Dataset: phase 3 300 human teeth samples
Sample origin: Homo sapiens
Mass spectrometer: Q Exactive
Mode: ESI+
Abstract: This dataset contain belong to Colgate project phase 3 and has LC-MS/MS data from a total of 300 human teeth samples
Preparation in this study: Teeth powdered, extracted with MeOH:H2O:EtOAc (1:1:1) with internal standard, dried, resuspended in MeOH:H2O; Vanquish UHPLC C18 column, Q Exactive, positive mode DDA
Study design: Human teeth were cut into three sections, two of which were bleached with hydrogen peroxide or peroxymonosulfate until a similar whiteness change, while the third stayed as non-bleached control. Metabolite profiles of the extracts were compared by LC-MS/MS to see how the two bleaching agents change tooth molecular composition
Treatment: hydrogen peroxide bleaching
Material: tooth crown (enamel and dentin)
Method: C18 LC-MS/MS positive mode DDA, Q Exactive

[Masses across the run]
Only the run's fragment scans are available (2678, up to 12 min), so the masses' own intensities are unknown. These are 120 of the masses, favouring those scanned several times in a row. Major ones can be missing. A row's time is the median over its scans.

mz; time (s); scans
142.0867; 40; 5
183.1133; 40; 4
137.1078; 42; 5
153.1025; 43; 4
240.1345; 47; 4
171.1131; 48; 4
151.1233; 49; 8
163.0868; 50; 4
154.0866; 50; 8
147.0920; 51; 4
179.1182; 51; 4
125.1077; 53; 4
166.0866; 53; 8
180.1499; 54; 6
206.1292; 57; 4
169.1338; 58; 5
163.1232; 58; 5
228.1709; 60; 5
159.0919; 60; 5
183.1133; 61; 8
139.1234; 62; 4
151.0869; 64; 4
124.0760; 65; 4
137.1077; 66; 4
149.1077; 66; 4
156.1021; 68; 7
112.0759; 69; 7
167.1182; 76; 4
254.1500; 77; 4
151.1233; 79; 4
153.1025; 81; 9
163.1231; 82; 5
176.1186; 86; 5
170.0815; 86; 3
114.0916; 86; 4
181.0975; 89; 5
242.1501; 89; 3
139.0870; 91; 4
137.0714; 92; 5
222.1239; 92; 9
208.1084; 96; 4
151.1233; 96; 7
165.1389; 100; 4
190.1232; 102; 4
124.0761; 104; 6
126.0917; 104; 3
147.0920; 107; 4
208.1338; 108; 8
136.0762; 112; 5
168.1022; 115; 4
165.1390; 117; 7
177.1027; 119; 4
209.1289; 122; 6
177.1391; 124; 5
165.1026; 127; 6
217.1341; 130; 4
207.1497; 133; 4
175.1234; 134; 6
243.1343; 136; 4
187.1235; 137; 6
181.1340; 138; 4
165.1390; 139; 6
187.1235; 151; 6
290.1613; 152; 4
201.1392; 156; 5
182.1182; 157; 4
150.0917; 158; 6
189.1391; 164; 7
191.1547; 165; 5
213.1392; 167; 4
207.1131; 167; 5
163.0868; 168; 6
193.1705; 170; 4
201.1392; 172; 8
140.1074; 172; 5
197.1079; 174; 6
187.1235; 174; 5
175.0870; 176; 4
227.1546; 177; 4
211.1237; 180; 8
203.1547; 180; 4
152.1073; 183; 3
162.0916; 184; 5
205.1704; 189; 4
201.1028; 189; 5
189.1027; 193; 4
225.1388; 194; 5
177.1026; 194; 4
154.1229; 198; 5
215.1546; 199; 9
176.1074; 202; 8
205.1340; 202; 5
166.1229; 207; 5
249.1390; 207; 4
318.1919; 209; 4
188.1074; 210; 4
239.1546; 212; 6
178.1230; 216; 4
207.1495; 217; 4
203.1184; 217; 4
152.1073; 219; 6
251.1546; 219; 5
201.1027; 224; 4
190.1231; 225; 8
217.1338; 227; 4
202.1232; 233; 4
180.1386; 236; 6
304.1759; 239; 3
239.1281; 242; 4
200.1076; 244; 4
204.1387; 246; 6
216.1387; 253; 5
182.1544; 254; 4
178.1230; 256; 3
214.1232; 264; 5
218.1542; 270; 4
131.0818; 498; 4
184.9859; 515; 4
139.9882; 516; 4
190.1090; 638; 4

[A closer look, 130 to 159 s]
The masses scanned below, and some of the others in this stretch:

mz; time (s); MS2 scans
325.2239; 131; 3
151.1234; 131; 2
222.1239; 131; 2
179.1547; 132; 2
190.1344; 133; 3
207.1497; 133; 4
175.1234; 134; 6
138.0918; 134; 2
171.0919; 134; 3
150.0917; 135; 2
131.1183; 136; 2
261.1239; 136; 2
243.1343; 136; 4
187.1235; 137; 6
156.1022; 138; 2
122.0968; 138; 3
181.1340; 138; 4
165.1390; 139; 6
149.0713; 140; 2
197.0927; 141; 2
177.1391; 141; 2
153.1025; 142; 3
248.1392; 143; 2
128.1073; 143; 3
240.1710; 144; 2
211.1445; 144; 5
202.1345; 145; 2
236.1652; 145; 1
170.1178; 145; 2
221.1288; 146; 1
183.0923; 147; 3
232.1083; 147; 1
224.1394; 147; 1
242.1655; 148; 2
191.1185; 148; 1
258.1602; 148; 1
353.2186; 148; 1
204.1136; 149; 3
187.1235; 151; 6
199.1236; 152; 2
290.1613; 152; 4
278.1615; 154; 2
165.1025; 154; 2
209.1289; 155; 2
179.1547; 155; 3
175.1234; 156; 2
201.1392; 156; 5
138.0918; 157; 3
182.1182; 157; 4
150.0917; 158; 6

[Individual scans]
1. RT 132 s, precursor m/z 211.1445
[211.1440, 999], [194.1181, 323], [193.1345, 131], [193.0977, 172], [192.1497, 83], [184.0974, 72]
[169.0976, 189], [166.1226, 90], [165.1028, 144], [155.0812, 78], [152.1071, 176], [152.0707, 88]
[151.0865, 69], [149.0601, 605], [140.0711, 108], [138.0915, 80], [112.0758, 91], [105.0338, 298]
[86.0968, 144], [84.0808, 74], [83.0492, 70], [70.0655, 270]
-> C11H19N2O2+; most likely C11H18N2O2 as [M+H]+. No structure assigned.
Assigned peaks: m/z 70.0655 C4H8N+; m/z 83.0492 C5H7O+; m/z 84.0808 C5H10N+; m/z 86.0968 C5H12N+; m/z 105.0338 C7H5O+; m/z 112.0758 C6H10NO+ loss of C5H9NO; m/z 138.0915 C8H12NO+ loss of C3H7NO; m/z 140.0711 C7H10NO2+ loss of C4H9N; m/z 151.0865 C8H11N2O+ loss of C3H8O; m/z 152.0707 C8H10NO2+ loss of C3H9N; m/z 152.1071 C9H14NO+ loss of C2H5NO; m/z 155.0812 C7H11N2O2+ loss of C4H8; m/z 165.1028 C9H13N2O+ loss of C2H6O; m/z 166.1226 C10H16NO+ loss of CH3NO; m/z 169.0976 C8H13N2O2+ loss of C3H6; m/z 193.1345 C11H17N2O+ loss of H2O; m/z 194.1181 C11H16NO2+ loss of NH3; m/z 211.1440 C11H19N2O2+ (precursor)

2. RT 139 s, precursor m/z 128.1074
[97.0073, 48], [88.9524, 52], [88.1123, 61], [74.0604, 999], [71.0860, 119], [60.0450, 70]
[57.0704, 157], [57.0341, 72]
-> Composition C7H14NO+; not identified further.
Assigned peaks: m/z 57.0341 C3H5O+ loss of C4H9N; m/z 57.0704 C4H9+ loss of C3H5NO; m/z 60.0450 C2H6NO+ loss of C5H8; m/z 71.0860 C5H11+ loss of C2H3NO; m/z 74.0604 C3H8NO+ loss of C4H6

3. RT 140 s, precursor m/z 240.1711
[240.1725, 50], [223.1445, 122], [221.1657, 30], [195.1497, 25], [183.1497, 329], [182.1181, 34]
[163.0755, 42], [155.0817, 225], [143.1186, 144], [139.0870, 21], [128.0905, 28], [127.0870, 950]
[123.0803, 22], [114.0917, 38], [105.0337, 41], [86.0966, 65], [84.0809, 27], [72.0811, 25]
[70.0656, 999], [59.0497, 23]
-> Composition C12H22N3O2+; not identified further.
Assigned peaks: m/z 70.0656 C4H8N+; m/z 86.0966 C5H12N+; m/z 105.0337 C7H5O+; m/z 127.0870 C6H11N2O+; m/z 143.1186 C7H15N2O+ loss of C5H7NO; m/z 155.0817 C7H11N2O2+ loss of C5H11N; m/z 183.1497 C10H19N2O+ loss of C2H3NO; m/z 223.1445 C12H19N2O2+ loss of NH3; m/z 240.1725 C12H22N3O2+ (precursor)

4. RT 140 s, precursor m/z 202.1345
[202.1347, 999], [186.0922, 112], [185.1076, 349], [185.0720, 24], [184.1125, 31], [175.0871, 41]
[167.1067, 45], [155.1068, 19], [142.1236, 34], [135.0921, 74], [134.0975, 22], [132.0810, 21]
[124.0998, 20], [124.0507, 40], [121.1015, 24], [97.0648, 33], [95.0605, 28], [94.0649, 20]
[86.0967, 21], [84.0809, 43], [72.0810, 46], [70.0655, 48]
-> Ion formula probably C12H16N3+.
Assigned peaks: m/z 70.0655 C4H8N+; m/z 72.0810 C4H10N+; m/z 84.0809 C5H10N+; m/z 86.0967 C5H12N+; m/z 94.0649 C6H8N+; m/z 95.0605 C5H7N2+; m/z 121.1015 C9H13+ loss of C3H3N3; m/z 132.0810 C9H10N+ loss of C3H6N2; m/z 134.0975 C9H12N+ loss of C3H4N2; m/z 135.0921 C8H11N2+ loss of C4H5N; m/z 185.1076 C12H13N2+ loss of NH3; m/z 202.1347 C12H16N3+ (precursor)

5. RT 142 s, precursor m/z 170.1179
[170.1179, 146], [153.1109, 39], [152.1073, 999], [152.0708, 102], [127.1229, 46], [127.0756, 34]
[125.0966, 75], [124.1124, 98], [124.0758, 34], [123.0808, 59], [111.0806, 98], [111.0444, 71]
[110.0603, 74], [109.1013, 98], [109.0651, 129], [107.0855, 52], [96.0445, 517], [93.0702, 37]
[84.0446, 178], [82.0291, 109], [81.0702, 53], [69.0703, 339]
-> C9H16NO2+; most likely C9H15NO2 as [M+H]+. No structure assigned.
Assigned peaks: m/z 69.0703 C5H9+; m/z 81.0702 C6H9+ loss of C3H7NO2; m/z 82.0291 C4H4NO+ loss of C5H12O; m/z 84.0446 C4H6NO+ loss of C5H10O; m/z 96.0445 C5H6NO+ loss of C4H10O; m/z 107.0855 C8H11+ loss of CH5NO2; m/z 109.0651 C7H9O+ loss of C2H7NO; m/z 109.1013 C8H13+ loss of CH3NO2; m/z 110.0603 C6H8NO+ loss of C3H8O; m/z 111.0444 C6H7O2+ loss of C3H9N; m/z 111.0806 C7H11O+ loss of C2H5NO; m/z 123.0808 C8H11O+ loss of CH5NO; m/z 124.1124 C8H14N+ loss of CH2O2; m/z 125.0966 C8H13O+ loss of CH3NO; m/z 152.1073 C9H14NO+ loss of H2O; m/z 170.1179 C9H16NO2+ (precursor)

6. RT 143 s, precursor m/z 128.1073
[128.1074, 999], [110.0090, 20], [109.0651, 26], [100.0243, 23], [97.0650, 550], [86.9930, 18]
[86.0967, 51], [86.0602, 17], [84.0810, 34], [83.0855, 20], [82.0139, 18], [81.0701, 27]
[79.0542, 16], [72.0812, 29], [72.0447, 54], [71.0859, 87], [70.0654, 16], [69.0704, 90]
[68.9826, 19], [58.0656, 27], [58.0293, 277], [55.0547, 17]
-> Composition C7H14NO+; not identified further.
Assigned peaks: m/z 58.0293 C2H4NO+ loss of C5H10; m/z 58.0656 C3H8N+ loss of C4H6O; m/z 69.0704 C5H9+ loss of C2H5NO; m/z 71.0859 C5H11+ loss of C2H3NO; m/z 72.0447 C3H6NO+ loss of C4H8; m/z 72.0812 C4H10N+ loss of C3H4O; m/z 81.0701 C6H9+ loss of CH5NO; m/z 84.0810 C5H10N+ loss of C2H4O; m/z 86.0967 C5H12N+ loss of C2H2O; m/z 97.0650 C6H9O+ loss of CH5N; m/z 128.1074 C7H14NO+ (precursor)

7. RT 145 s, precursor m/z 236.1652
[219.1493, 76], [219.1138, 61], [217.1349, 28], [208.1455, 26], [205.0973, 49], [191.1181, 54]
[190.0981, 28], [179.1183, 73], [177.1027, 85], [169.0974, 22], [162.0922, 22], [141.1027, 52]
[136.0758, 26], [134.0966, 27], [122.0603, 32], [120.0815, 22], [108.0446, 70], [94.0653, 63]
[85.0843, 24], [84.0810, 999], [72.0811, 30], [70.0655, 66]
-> C14H22NO2+; most likely C14H21NO2 as [M+H]+. No structure assigned.
Assigned peaks: m/z 70.0655 C4H8N+; m/z 84.0810 C5H10N+; m/z 94.0653 C6H8N+; m/z 108.0446 C6H6NO+

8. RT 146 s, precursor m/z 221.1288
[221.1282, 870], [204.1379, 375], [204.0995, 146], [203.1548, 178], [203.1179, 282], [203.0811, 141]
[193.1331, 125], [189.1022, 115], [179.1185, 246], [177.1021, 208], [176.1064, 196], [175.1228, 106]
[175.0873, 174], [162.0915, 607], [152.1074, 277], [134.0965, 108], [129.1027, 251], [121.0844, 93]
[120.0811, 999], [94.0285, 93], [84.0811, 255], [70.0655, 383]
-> C12H17N2O2+; most likely C12H16N2O2 as [M+H]+. No structure assigned.
Assigned peaks: m/z 70.0655 C4H8N+; m/z 84.0811 C5H10N+; m/z 94.0285 C5H4NO+; m/z 120.0811 C8H10N+; m/z 129.1027 C6H13N2O+ loss of C6H4O; m/z 134.0965 C9H12N+ loss of C3H5NO2; m/z 152.1074 C9H14NO+ loss of C3H3NO; m/z 162.0915 C10H12NO+ loss of C2H5NO; m/z 175.0873 C10H11N2O+ loss of C2H6O; m/z 175.1228 C11H15N2+ loss of CH2O2; m/z 176.1064 C11H14NO+ loss of CH3NO; m/z 177.1021 C10H13N2O+ loss of C2H4O; m/z 179.1185 C10H15N2O+ loss of C2H2O; m/z 189.1022 C11H13N2O+ loss of CH4O; m/z 193.1331 C11H17N2O+ loss of CO; m/z 203.1179 C12H15N2O+ loss of H2O; m/z 221.1282 C12H17N2O2+ (precursor)

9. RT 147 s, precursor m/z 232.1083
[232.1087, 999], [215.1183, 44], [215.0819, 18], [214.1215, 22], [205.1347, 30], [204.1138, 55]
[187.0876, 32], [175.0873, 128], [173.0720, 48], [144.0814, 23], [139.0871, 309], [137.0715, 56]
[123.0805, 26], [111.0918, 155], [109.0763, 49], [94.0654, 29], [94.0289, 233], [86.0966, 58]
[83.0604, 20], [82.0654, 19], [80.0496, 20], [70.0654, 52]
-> C12H14N3O2+; most likely C12H13N3O2 as [M+H]+. No structure assigned.
Assigned peaks: m/z 70.0654 C4H8N+; m/z 80.0496 C5H6N+; m/z 82.0654 C5H8N+; m/z 83.0604 C4H7N2+; m/z 94.0289 C5H4NO+; m/z 94.0654 C6H8N+; m/z 109.0763 C6H9N2+; m/z 111.0918 C6H11N2+; m/z 123.0805 C8H11O+; m/z 137.0715 C7H9N2O+ loss of C5H5NO; m/z 139.0871 C7H11N2O+ loss of C5H3NO; m/z 144.0814 C10H10N+ loss of C2H4N2O2; m/z 173.0720 C10H9N2O+ loss of C2H5NO; m/z 175.0873 C10H11N2O+ loss of C2H3NO; m/z 187.0876 C11H11N2O+ loss of CH3NO; m/z 204.1138 C11H14N3O+ loss of CO; m/z 215.0819 C12H11N2O2+ loss of NH3; m/z 232.1087 C12H14N3O2+ (precursor)

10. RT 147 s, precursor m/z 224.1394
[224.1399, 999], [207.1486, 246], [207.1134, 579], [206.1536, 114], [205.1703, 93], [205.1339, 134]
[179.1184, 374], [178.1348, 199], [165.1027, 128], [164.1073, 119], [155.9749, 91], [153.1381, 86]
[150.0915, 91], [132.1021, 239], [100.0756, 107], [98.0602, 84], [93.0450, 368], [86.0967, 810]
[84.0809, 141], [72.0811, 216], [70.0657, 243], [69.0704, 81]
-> C11H18N3O2+; most likely C11H17N3O2 as [M+H]+. No structure assigned.
Assigned peaks: m/z 69.0704 C5H9+; m/z 70.0657 C4H8N+; m/z 72.0811 C4H10N+; m/z 84.0809 C5H10N+; m/z 86.0967 C5H12N+; m/z 93.0450 C5H5N2+; m/z 98.0602 C5H8NO+; m/z 100.0756 C5H10NO+; m/z 132.1021 C6H14NO2+ loss of C5H4N2; m/z 150.0915 C9H12NO+ loss of C2H6N2O; m/z 153.1381 C9H17N2+ loss of C2HNO2; m/z 164.1073 C10H14NO+ loss of CH4N2O; m/z 165.1027 C9H13N2O+ loss of C2H5NO; m/z 178.1348 C10H16N3+ loss of CH2O2; m/z 179.1184 C10H15N2O+ loss of CH3NO; m/z 207.1134 C11H15N2O2+ loss of NH3; m/z 224.1399 C11H18N3O2+ (precursor)

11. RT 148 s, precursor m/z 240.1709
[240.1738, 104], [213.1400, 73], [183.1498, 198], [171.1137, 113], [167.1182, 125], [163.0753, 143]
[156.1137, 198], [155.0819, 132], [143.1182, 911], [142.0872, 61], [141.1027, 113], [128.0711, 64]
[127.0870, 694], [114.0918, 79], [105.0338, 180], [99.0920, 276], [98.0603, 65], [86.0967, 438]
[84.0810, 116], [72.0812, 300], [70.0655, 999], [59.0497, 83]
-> Composition C12H22N3O2+; not identified further.
Assigned peaks: m/z 59.0497 C3H7O+; m/z 70.0655 C4H8N+; m/z 72.0812 C4H10N+; m/z 84.0810 C5H10N+; m/z 86.0967 C5H12N+; m/z 98.0603 C5H8NO+; m/z 99.0920 C5H11N2+; m/z 105.0338 C7H5O+; m/z 114.0918 C6H12NO+; m/z 127.0870 C6H11N2O+; m/z 128.0711 C6H10NO2+; m/z 141.1027 C7H13N2O+ loss of C5H9NO; m/z 142.0872 C7H12NO2+ loss of C5H10N2; m/z 143.1182 C7H15N2O+ loss of C5H7NO; m/z 155.0819 C7H11N2O2+ loss of C5H11N; m/z 156.1137 C7H14N3O+ loss of C5H8O; m/z 167.1182 C9H15N2O+ loss of C3H7NO; m/z 171.1137 C8H15N2O2+ loss of C4H7N; m/z 183.1498 C10H19N2O+ loss of C2H3NO; m/z 240.1738 C12H22N3O2+ (precursor)

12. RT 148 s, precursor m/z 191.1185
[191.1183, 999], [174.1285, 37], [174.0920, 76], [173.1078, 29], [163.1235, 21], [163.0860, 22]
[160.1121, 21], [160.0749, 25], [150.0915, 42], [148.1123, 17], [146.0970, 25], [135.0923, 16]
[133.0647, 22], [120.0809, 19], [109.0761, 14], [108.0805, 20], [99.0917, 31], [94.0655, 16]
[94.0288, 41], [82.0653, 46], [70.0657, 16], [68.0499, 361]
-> Composition C11H15N2O+; not identified further.
Assigned peaks: m/z 68.0499 C4H6N+; m/z 70.0657 C4H8N+; m/z 82.0653 C5H8N+; m/z 94.0288 C5H4NO+ loss of C6H11N; m/z 94.0655 C6H8N+ loss of C5H7NO; m/z 99.0917 C5H11N2+ loss of C6H4O; m/z 108.0805 C7H10N+ loss of C4H5NO; m/z 120.0809 C8H10N+ loss of C3H5NO; m/z 133.0647 C9H9O+ loss of C2H6N2; m/z 135.0923 C8H11N2+ loss of C3H4O; m/z 146.0970 C10H12N+ loss of CH3NO; m/z 148.1123 C10H14N+ loss of HNCO; m/z 150.0915 C9H12NO+ loss of C2H3N; m/z 163.0860 C9H11N2O+ loss of C2H4; m/z 163.1235 C10H15N2+ loss of CO; m/z 173.1078 C11H13N2+ loss of H2O; m/z 174.0920 C11H12NO+ loss of NH3; m/z 191.1183 C11H15N2O+ (precursor)

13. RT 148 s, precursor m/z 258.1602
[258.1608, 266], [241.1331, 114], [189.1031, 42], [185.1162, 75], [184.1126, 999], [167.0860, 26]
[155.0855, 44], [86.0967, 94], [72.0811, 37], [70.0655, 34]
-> Ion formula probably C15H20N3O+.
Assigned peaks: m/z 86.0967 C5H12N+; m/z 155.0855 C12H11+; m/z 184.1126 C13H14N+ loss of C2H6N2O; m/z 189.1031 C11H13N2O+ loss of C4H7N; m/z 241.1331 C15H17N2O+ loss of NH3; m/z 258.1608 C15H20N3O+ (precursor)

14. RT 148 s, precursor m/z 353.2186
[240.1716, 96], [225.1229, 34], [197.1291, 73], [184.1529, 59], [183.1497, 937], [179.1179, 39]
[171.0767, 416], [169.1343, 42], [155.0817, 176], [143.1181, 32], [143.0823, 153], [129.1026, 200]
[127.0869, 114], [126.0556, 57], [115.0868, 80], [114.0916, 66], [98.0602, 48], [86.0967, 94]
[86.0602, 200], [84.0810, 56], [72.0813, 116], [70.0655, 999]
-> C17H29N4O4+; most likely C17H28N4O4 as [M+H]+. No structure assigned.
Assigned peaks: m/z 70.0655 C4H8N+; m/z 72.0813 C4H10N+; m/z 84.0810 C5H10N+; m/z 86.0602 C4H8NO+; m/z 86.0967 C5H12N+; m/z 98.0602 C5H8NO+; m/z 114.0916 C6H12NO+; m/z 115.0868 C5H11N2O+; m/z 126.0556 C6H8NO2+; m/z 127.0869 C6H11N2O+; m/z 129.1026 C6H13N2O+; m/z 143.0823 C6H11N2O2+; m/z 155.0817 C7H11N2O2+; m/z 169.1343 C9H17N2O+; m/z 171.0767 C7H11N2O3+; m/z 183.1497 C10H19N2O+; m/z 197.1291 C10H17N2O2+; m/z 240.1716 C12H22N3O2+

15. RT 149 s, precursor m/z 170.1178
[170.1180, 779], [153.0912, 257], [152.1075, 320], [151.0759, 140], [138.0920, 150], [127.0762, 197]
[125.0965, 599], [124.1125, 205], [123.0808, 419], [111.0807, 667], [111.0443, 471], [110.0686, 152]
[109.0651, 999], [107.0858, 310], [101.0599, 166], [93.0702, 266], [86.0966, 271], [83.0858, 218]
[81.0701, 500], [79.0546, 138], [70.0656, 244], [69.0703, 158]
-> Composition C9H16NO2+; not identified further.
Assigned peaks: m/z 69.0703 C5H9+; m/z 79.0546 C6H7+ loss of C3H9NO2; m/z 81.0701 C6H9+ loss of C3H7NO2; m/z 83.0858 C6H11+ loss of C3H5NO2; m/z 93.0702 C7H9+ loss of C2H7NO2; m/z 101.0599 C5H9O2+ loss of C4H7N; m/z 107.0858 C8H11+ loss of CH5NO2; m/z 109.0651 C7H9O+ loss of C2H7NO; m/z 111.0443 C6H7O2+ loss of C3H9N; m/z 111.0807 C7H11O+ loss of C2H5NO; m/z 123.0808 C8H11O+ loss of CH5NO; m/z 125.0965 C8H13O+ loss of CH3NO; m/z 127.0762 C7H11O2+ loss of C2H5N; m/z 152.1075 C9H14NO+ loss of H2O; m/z 153.0912 C9H13O2+ loss of NH3; m/z 170.1180 C9H16NO2+ (precursor)

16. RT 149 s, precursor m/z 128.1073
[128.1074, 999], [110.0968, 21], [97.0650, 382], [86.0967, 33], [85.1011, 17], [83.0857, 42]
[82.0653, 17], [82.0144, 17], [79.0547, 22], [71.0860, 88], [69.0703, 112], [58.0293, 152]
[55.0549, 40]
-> Composition C7H14NO+; not identified further.
Assigned peaks: m/z 55.0549 C4H7+ loss of C3H7NO; m/z 58.0293 C2H4NO+ loss of C5H10; m/z 69.0703 C5H9+ loss of C2H5NO; m/z 71.0860 C5H11+ loss of C2H3NO; m/z 79.0547 C6H7+; m/z 82.0653 C5H8N+ loss of C2H6O; m/z 83.0857 C6H11+ loss of CH3NO; m/z 85.1011 C6H13+ loss of HNCO; m/z 86.0967 C5H12N+ loss of C2H2O; m/z 97.0650 C6H9O+ loss of CH5N; m/z 110.0968 C7H12N+ loss of H2O; m/z 128.1074 C7H14NO+ (precursor)

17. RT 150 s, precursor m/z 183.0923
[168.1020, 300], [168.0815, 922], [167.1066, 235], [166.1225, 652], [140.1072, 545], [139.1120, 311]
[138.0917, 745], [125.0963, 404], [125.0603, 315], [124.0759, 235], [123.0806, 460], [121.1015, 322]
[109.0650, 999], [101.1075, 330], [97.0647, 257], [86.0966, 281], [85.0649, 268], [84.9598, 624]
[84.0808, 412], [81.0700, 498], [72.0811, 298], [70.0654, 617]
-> Low-mass fragments fit 168.0815 C12H10N+, 121.1015 C9H13+, 81.0700 C6H9+.

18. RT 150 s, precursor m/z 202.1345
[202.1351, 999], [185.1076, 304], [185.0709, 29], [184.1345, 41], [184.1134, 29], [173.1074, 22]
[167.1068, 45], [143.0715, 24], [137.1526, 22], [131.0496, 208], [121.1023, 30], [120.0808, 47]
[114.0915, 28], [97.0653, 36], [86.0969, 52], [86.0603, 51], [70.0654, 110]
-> Ion formula probably C12H16N3+.
Assigned peaks: m/z 70.0654 C4H8N+; m/z 86.0969 C5H12N+; m/z 120.0808 C8H10N+ loss of C4H6N2; m/z 121.1023 C9H13+ loss of C3H3N3; m/z 173.1074 C11H13N2+ loss of CH3N; m/z 185.1076 C12H13N2+ loss of NH3; m/z 202.1351 C12H16N3+ (precursor)

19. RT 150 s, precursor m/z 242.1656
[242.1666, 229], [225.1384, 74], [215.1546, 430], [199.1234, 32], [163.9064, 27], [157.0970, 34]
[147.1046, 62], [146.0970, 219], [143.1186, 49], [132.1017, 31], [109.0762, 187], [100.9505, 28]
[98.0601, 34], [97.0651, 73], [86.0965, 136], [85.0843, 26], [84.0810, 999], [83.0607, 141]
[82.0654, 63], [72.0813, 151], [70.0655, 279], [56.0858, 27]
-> Ion formula probably C15H20N3+.
Assigned peaks: m/z 70.0655 C4H8N+; m/z 72.0813 C4H10N+; m/z 82.0654 C5H8N+; m/z 83.0607 C4H7N2+; m/z 84.0810 C5H10N+; m/z 86.0965 C5H12N+; m/z 109.0762 C6H9N2+; m/z 146.0970 C10H12N+ loss of C5H8N2; m/z 215.1546 C14H19N2+ loss of HCN; m/z 225.1384 C15H17N2+ loss of NH3; m/z 242.1666 C15H20N3+ (precursor)

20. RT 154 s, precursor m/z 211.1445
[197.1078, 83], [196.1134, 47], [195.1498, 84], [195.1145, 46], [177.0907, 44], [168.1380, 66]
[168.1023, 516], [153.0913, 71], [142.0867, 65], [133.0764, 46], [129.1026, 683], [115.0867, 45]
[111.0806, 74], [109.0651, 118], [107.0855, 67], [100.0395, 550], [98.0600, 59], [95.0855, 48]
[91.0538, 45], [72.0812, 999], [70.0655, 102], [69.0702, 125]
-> C11H19N2O2+; most likely C11H18N2O2 as [M+H]+. No structure assigned.
Assigned peaks: m/z 69.0702 C5H9+; m/z 70.0655 C4H8N+; m/z 72.0812 C4H10N+; m/z 91.0538 C7H7+; m/z 95.0855 C7H11+; m/z 98.0600 C5H8NO+; m/z 100.0395 C4H6NO2+; m/z 107.0855 C8H11+; m/z 109.0651 C7H9O+; m/z 111.0806 C7H11O+; m/z 115.0867 C5H11N2O+ loss of C6H8O; m/z 129.1026 C6H13N2O+ loss of C5H6O; m/z 133.0764 C8H9N2+; m/z 142.0867 C7H12NO2+ loss of C4H7N; m/z 153.0913 C9H13O2+ loss of C2H6N2; m/z 168.1023 C9H14NO2+ loss of C2H5N; m/z 168.1380 C10H18NO+ loss of HNCO

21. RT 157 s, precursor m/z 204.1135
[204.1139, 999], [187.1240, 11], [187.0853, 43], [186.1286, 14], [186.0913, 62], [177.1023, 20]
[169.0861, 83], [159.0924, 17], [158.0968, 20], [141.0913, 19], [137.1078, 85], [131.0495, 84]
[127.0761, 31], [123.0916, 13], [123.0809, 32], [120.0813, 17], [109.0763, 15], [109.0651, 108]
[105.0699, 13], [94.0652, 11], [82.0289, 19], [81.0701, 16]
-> Composition C11H14N3O+; not identified further.
Assigned peaks: m/z 81.0701 C6H9+; m/z 82.0289 C4H4NO+; m/z 94.0652 C6H8N+; m/z 105.0699 C8H9+ loss of C3H5N3O; m/z 109.0651 C7H9O+ loss of C4H5N3; m/z 109.0763 C6H9N2+ loss of C5H5NO; m/z 120.0813 C8H10N+ loss of C3H4N2O; m/z 123.0809 C8H11O+ loss of C3H3N3; m/z 123.0916 C7H11N2+ loss of C4H3NO; m/z 131.0495 C9H7O+ loss of C2H7N3; m/z 137.1078 C8H13N2+ loss of C3HNO; m/z 159.0924 C10H11N2+ loss of CH3NO; m/z 177.1023 C10H13N2O+ loss of HCN; m/z 204.1139 C11H14N3O+ (precursor)

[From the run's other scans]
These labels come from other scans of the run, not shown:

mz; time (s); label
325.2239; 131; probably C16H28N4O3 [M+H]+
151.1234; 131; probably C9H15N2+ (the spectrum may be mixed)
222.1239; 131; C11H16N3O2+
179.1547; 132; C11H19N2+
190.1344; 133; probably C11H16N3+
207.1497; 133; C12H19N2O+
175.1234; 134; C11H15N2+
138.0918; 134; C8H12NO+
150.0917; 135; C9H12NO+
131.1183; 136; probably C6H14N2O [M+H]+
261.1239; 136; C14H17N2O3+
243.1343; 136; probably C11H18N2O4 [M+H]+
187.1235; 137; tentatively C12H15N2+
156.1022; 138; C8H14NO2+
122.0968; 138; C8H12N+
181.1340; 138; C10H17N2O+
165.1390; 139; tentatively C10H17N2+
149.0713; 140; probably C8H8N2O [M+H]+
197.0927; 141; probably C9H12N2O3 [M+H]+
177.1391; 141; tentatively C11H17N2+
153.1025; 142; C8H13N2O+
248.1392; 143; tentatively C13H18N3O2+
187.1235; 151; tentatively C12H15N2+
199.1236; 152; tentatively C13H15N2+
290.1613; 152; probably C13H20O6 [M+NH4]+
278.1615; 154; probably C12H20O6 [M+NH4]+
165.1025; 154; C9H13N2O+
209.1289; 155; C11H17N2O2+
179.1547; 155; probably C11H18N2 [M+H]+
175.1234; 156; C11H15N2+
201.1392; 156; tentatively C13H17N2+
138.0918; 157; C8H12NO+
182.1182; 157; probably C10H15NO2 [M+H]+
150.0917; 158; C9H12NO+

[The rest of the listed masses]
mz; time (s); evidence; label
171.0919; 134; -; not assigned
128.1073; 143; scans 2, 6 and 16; C7H14NO+
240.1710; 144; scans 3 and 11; C12H22N3O2+
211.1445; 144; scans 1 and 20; probably C11H18N2O2 [M+H]+
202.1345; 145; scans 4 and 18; tentatively C12H16N3+
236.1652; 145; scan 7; probably C14H21NO2 [M+H]+
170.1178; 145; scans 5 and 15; probably C9H15NO2 [M+H]+
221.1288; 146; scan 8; probably C12H16N2O2 [M+H]+
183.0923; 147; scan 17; not assigned
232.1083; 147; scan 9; probably C12H13N3O2 [M+H]+
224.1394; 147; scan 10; probably C11H17N3O2 [M+H]+
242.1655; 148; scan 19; tentatively C15H20N3+
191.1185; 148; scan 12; C11H15N2O+
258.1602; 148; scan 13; tentatively C15H20N3O+
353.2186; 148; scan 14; probably C17H28N4O4 [M+H]+
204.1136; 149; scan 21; C11H14N3O+